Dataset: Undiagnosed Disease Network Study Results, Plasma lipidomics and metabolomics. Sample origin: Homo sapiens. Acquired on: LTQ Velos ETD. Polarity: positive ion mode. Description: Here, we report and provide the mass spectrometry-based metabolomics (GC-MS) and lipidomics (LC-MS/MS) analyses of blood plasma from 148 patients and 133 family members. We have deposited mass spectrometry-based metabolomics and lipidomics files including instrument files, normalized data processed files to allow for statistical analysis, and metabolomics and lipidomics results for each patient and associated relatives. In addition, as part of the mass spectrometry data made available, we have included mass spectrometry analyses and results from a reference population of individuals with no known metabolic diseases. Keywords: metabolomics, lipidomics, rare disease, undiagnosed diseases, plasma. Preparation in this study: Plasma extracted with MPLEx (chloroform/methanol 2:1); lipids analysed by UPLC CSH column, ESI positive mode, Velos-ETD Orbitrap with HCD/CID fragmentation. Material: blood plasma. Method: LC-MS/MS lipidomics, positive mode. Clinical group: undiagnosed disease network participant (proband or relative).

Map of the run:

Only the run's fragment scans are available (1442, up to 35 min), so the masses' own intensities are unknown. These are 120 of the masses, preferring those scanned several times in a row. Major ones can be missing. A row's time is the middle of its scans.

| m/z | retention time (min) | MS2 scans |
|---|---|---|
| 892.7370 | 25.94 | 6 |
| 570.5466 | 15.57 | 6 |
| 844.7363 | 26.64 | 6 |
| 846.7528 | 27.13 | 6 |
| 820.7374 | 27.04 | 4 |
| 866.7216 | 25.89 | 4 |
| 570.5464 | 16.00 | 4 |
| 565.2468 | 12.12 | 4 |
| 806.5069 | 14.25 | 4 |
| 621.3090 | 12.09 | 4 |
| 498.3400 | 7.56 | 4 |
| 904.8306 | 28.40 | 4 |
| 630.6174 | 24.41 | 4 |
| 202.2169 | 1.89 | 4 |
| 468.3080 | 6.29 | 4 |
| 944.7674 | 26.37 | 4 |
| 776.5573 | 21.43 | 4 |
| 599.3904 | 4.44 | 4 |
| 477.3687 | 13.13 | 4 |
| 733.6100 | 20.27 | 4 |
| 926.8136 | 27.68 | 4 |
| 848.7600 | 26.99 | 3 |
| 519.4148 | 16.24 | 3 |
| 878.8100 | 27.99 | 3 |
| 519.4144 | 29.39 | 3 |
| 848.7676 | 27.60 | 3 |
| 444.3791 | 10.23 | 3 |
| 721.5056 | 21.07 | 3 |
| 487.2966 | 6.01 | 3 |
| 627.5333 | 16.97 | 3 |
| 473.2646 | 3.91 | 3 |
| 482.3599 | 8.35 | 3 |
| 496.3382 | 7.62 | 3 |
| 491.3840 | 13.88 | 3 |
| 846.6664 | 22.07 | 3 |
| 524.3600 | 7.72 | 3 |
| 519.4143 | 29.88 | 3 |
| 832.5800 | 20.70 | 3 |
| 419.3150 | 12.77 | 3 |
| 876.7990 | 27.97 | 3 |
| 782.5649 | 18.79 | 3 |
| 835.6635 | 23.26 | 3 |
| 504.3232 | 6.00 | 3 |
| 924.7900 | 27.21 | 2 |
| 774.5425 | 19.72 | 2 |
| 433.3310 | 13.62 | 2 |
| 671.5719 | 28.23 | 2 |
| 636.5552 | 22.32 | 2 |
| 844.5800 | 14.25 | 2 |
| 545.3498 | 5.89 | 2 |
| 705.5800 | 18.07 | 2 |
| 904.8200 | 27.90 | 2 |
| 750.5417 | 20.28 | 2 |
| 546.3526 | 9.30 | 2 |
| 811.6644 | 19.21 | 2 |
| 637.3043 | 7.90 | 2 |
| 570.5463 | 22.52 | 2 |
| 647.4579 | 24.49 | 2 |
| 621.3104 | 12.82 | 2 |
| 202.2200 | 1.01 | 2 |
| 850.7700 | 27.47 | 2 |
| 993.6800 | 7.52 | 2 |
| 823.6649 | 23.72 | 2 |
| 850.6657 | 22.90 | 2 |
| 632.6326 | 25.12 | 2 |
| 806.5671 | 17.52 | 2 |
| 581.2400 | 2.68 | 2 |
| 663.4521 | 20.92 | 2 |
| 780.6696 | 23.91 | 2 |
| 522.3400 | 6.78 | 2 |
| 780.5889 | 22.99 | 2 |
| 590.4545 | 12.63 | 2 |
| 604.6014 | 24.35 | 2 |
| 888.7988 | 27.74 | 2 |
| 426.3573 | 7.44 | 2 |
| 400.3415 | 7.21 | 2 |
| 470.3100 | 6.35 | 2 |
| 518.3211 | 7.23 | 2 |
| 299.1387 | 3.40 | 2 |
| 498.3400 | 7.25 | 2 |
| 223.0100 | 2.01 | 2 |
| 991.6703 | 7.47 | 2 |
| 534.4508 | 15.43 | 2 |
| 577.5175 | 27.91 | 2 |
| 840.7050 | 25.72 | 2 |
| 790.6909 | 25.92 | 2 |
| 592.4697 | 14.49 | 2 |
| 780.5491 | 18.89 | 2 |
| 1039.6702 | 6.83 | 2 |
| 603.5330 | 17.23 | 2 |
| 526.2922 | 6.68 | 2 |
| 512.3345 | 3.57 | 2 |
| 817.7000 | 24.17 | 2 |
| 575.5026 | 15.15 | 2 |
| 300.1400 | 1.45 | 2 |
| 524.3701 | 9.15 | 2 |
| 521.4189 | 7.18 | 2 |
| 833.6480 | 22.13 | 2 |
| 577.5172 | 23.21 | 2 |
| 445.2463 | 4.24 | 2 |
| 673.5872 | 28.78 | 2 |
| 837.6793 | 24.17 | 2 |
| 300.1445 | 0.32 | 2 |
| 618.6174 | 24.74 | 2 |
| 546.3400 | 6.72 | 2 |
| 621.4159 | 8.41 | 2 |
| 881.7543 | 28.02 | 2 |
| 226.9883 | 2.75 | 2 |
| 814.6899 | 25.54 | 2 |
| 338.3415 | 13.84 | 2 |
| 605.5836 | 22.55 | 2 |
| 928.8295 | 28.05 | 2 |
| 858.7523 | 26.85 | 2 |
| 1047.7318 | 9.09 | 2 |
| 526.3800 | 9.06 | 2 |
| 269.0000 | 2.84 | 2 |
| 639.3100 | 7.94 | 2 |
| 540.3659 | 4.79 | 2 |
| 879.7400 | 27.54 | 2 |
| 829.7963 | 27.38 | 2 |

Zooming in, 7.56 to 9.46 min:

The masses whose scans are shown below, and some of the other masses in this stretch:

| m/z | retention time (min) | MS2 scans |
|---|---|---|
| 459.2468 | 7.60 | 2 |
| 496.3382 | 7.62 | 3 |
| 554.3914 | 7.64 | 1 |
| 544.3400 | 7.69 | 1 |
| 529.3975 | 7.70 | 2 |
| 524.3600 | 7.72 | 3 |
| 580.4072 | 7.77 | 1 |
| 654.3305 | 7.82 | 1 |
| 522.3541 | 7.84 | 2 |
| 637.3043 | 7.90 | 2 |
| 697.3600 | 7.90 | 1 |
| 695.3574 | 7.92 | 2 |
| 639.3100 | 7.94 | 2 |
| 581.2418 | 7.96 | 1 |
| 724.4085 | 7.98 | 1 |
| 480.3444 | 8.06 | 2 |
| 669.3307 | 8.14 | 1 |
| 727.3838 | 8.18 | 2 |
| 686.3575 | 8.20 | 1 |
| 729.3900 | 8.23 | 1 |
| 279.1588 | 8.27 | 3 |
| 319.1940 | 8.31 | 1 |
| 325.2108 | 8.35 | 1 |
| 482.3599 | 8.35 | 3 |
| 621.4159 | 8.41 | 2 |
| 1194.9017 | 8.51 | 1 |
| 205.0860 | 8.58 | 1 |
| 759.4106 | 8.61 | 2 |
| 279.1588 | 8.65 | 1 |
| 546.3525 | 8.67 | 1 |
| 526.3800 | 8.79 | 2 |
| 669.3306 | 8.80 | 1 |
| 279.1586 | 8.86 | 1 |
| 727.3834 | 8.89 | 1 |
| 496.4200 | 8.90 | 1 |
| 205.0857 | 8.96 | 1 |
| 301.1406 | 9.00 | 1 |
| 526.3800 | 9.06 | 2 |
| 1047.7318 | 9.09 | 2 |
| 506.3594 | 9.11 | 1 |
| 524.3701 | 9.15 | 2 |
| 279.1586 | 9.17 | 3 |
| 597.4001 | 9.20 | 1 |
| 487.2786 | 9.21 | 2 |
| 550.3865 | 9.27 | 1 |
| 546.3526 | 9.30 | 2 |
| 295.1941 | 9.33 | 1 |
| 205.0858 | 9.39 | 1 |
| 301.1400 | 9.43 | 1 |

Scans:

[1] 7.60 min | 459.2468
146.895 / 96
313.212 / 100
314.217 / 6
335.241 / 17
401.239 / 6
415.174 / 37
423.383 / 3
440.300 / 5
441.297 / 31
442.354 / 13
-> Ion formula probably C21H41NaO7P+. This scan alone may not settle the call.

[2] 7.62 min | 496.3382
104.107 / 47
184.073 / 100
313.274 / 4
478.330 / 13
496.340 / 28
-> LPC 16:0, C24H50NO7P, [M+H]+; lysophosphatidylcholine by its class-specific fragments. Branching and the place of the chain on the backbone are not determined.

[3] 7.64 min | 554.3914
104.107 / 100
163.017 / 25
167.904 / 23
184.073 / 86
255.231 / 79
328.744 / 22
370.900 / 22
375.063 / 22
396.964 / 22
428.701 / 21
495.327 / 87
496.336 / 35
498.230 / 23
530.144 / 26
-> Ion formula probably C26H57N3O7P+. This scan alone may not settle the call.

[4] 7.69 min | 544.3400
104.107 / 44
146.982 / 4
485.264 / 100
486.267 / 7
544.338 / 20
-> Probably LPC 20:4, C28H50NO7P, as [M+H]+. Estimated probability 0.87.

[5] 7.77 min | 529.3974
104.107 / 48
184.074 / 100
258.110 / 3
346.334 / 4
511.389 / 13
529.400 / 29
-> Mass differences fit H2O to 511.389. Low-mass fragments fit 104.107 C5H14NO+. Commonly read as 104.107 (choline), though other structures fit. Formula candidates: C25H58N2O7P+, score 0.58; C30H54N2NaO4+, score 0.09. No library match.

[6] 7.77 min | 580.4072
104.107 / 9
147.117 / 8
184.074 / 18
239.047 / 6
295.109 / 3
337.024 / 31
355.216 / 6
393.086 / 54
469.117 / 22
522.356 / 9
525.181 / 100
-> Ion formula probably C28H59N3O7P+. This scan alone may not settle the call. Some main peaks are unassigned, so the spectrum may be mixed.

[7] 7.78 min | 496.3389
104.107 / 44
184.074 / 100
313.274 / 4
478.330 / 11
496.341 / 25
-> Level 3: LPC 16:0 | C24H50NO7P | [M+H]+. The spectrum gives chain length, not branching or attachment site.

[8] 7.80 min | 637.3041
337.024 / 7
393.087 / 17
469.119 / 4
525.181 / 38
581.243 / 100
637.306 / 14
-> Mass differences fit C4H8 to 581.243. Ion formula probably C33H51O8P2+. Another ion of the same compound would help confirm this. Estimated probability 0.70.

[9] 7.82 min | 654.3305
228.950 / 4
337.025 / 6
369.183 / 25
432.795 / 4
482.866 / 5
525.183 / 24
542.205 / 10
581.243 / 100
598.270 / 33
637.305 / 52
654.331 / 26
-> Mass differences fit NH3 to 637.305, C4H8 to 598.270. Ion formula probably C33H54NO8P2+. Estimated probability 0.58.

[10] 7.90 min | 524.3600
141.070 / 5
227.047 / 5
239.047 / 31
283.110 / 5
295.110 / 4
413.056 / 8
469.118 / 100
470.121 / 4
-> Ion formula probably C26H53NO7P+. The selected precursor is its M+2 isotope peak.

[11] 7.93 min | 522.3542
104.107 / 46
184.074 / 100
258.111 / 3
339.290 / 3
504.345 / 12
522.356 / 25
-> Fragments are those of a lysophosphatidylcholine. Mass fits LPC 18:1, C26H52NO7P, as [M+H]+.

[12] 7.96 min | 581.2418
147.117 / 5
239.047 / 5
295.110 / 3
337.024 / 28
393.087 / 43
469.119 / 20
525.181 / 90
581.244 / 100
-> Mass differences fit C4H8 to 525.181. Low-mass fragments fit 147.117 C11H15+. Formula: undetermined. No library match.

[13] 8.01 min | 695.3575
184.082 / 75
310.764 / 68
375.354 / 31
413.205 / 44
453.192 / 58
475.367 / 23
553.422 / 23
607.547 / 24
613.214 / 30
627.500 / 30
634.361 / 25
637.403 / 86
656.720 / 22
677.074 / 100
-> Ion formula probably C35H57N2O8P2+. Another ion of the same compound would help confirm this.

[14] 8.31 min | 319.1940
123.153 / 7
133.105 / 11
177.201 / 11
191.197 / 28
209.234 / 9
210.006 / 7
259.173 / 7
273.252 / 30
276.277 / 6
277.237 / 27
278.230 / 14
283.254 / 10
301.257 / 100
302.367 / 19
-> Ion formula probably C15H28NO6+. The selected precursor is its M+1 isotope peak.

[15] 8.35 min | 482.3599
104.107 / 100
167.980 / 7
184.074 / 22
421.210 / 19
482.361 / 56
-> Probably LPC O-16:0, C24H52NO6P, as [M+H]+. Estimated probability 0.77.

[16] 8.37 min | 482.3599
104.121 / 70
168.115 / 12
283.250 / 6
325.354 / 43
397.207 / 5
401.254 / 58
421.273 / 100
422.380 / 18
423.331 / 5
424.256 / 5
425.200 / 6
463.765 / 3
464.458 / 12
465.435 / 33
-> Composition C24H53NO6P+; not identified further. This scan alone may not settle the call. Some main peaks are unassigned, so the spectrum may be mixed.

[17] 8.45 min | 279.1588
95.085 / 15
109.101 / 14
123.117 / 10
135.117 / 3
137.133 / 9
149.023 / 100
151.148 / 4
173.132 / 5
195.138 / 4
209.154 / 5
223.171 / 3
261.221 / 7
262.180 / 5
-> Ion C16H23O4+, likely [M+H]+ of C16H22O4; structure open. Estimated probability 0.93. Class: Benzene and substituted derivatives.

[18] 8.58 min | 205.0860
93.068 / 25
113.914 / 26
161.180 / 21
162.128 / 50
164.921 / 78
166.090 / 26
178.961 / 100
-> Likely inorganic or metal-containing ion. This scan alone may not settle the call. Estimated probability 0.78.

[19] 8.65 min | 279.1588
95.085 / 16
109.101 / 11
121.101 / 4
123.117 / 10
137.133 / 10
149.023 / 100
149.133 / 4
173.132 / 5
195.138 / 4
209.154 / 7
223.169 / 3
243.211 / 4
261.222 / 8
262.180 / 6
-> Ion C16H23O4+, likely [M+H]+ of C16H22O4; structure open. Estimated probability 0.92. Class: Benzene and substituted derivatives.

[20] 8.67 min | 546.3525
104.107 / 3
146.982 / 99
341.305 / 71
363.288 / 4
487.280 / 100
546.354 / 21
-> Mass differences fit C3H9N to 487.280. Probably LPC 18:0, C26H54NO7P, as [M+Na]+. Estimated probability 0.74.

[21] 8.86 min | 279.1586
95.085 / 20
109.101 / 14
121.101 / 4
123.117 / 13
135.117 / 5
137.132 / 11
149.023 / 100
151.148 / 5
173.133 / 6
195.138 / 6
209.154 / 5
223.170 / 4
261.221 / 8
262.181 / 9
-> Ion C16H23O4+, likely [M+H]+ of C16H22O4; structure open. Estimated probability 0.90.

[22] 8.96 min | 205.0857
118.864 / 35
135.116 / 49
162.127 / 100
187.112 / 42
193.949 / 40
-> Composition C12H13O3+; not identified further. This scan alone may not settle the call.

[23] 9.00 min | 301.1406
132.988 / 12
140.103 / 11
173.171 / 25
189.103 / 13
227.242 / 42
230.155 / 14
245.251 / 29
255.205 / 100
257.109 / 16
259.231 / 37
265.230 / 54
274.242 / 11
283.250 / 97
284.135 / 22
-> Ion formula probably C16H22NaO4+. This scan alone may not settle the call. Some main peaks are unassigned, so the spectrum may be mixed.

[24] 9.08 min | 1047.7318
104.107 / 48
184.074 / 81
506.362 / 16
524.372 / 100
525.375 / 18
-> Composition C52H109N2O14P2+; not identified further. Estimated probability 0.99. Class: Glycerophospholipids.

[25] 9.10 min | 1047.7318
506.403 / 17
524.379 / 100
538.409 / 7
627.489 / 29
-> Ion formula probably C52H109N2O14P2+. Another ion of the same compound would help confirm this. Some main peaks are unassigned, so the spectrum may be mixed.

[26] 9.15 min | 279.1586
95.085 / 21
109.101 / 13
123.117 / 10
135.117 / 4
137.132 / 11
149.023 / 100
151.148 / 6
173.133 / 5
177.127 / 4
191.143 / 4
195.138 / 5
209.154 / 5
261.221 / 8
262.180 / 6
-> Ion C16H23O4+, likely [M+H]+ of C16H22O4; structure open. Estimated probability 0.98. Class: Benzene and substituted derivatives.

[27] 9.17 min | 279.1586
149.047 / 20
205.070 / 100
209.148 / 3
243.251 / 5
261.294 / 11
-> Composition C16H23O4+; not identified further. This scan alone may not settle the call. Some main peaks are unassigned, so the spectrum may be mixed.

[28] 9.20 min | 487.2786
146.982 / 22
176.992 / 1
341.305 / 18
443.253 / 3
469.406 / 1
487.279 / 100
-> Ion C23H45NaO7P+, likely [M+Na]+ of C23H45O7P; structure open. Estimated probability 0.90. Class: Glycerophospholipids.
Candidates for C23H45O7P [M+Na]+, with the chance of each: CCCCCCCCCCCCCCCCCC(=O)OCC(O)COP1(=O)OCCO1 (in silico), p=0.19 | other, p=0.81

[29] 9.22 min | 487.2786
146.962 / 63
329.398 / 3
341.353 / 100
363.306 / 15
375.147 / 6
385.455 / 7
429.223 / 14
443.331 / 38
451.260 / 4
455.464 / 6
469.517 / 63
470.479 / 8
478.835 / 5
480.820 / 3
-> Ion formula probably C23H45NaO7P+. This scan alone may not settle the call.

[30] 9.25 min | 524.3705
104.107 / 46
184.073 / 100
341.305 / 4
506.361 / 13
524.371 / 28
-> Level 3: LPC 18:0 | C26H54NO7P | [M+H]+.

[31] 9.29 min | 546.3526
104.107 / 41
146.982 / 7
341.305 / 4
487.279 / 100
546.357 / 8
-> Lipid LPC 18:0 (C26H54NO7P, [M+Na]+), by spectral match. The spectrum gives chain length, not branching or attachment site.

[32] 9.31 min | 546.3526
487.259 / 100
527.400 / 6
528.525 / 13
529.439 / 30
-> Composition C26H54NNaO7P+; not identified further. This scan alone may not settle the call. Some main peaks are unassigned, so the spectrum may be mixed.

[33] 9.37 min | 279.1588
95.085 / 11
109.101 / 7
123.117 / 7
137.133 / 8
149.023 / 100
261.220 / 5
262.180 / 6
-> Ion C16H23O4+, likely [M+H]+ of C16H22O4; structure open. Estimated probability 0.99. Class: Benzene and substituted derivatives.

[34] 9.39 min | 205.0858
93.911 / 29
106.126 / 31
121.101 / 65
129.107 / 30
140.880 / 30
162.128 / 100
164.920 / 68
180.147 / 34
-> Ion formula probably C12H13O3+. This scan alone may not settle the call.

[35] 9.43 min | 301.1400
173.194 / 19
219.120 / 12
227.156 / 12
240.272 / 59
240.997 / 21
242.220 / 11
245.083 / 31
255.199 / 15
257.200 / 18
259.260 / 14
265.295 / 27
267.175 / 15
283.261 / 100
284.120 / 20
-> Ion formula probably C16H22NaO4+. This scan alone may not settle the call. Some main peaks are unassigned, so the spectrum may be mixed.

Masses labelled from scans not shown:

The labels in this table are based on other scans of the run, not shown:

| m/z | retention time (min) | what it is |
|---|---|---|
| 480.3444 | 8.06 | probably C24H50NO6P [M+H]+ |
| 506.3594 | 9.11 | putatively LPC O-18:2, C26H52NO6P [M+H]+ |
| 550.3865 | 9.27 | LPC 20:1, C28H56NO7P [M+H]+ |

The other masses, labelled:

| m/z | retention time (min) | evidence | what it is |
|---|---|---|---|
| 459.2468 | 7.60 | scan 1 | tentatively C21H41NaO7P+ |
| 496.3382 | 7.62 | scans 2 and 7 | LPC 16:0, C24H50NO7P [M+H]+ |
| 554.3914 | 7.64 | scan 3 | tentatively C26H57N3O7P+ |
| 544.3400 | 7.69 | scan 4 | likely LPC 20:4, C28H50NO7P [M+H]+ |
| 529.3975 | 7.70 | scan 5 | unknown |
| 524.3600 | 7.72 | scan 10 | perhaps an isotope peak of C26H53NO7P+ |
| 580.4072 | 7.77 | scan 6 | tentatively C28H59N3O7P+ (the spectrum may be mixed) |
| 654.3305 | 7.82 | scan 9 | tentatively C33H54NO8P2+ |
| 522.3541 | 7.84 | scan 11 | LPC 18:1, C26H52NO7P [M+H]+ |
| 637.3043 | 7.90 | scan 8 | tentatively C33H51O8P2+ |
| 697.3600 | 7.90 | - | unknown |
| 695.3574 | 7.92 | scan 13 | tentatively C35H57N2O8P2+ |
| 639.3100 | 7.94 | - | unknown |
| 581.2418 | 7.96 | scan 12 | unknown |
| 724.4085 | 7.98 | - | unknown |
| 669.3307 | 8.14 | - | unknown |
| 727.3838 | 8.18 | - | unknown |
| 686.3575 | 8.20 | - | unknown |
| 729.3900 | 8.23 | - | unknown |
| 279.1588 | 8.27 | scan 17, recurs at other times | probably C16H22O4 [M+H]+ (perhaps background, or a peak's tail) |
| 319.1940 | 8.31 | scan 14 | perhaps an isotope peak of C15H28NO6+ |
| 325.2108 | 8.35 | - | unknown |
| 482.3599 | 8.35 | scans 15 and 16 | likely LPC O-16:0, C24H52NO6P [M+H]+ |
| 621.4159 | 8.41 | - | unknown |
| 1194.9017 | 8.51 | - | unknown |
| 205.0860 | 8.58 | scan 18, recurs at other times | probably an inorganic or metal-containing ion (perhaps background, or a peak's tail) |
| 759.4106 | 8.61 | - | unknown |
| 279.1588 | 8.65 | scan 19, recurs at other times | probably C16H22O4 [M+H]+ (perhaps background, or a peak's tail) |
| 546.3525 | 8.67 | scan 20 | likely LPC 18:0, C26H54NO7P [M+Na]+ |
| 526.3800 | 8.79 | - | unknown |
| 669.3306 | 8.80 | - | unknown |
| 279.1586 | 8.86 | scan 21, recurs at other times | probably C16H22O4 [M+H]+ (perhaps background, or a peak's tail) |
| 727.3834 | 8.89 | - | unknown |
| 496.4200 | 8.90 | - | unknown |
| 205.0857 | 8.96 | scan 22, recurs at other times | probably C12H13O3+ (perhaps background, or a peak's tail) |
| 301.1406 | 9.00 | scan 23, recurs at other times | tentatively C16H22NaO4+ (the spectrum may be mixed) (perhaps background, or a peak's tail) |
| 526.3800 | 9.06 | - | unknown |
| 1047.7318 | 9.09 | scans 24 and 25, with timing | probably [2M+H]+ of the molecule that gives 524.3701 (LPC 18:0) |
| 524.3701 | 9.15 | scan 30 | LPC 18:0, C26H54NO7P [M+H]+ |
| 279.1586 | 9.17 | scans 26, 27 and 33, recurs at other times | probably C16H22O4 [M+H]+ (perhaps background, or a peak's tail) |
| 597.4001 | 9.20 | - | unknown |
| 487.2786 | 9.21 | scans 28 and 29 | probably C23H45O7P [M+Na]+ |
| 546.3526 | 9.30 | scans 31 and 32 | putatively LPC 18:0, C26H54NO7P [M+Na]+ |
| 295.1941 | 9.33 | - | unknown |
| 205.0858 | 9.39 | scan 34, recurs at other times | tentatively C12H13O3+ (perhaps background, or a peak's tail) |
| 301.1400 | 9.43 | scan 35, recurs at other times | tentatively C16H22NaO4+ (the spectrum may be mixed) (perhaps background, or a peak's tail) |

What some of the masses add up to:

- At 9.15 min, 2 masses probably come from one molecule, LPC 18:0 (C26H54NO7P): 524.3701 [M+H]+ and 1047.7318 [2M+H]+.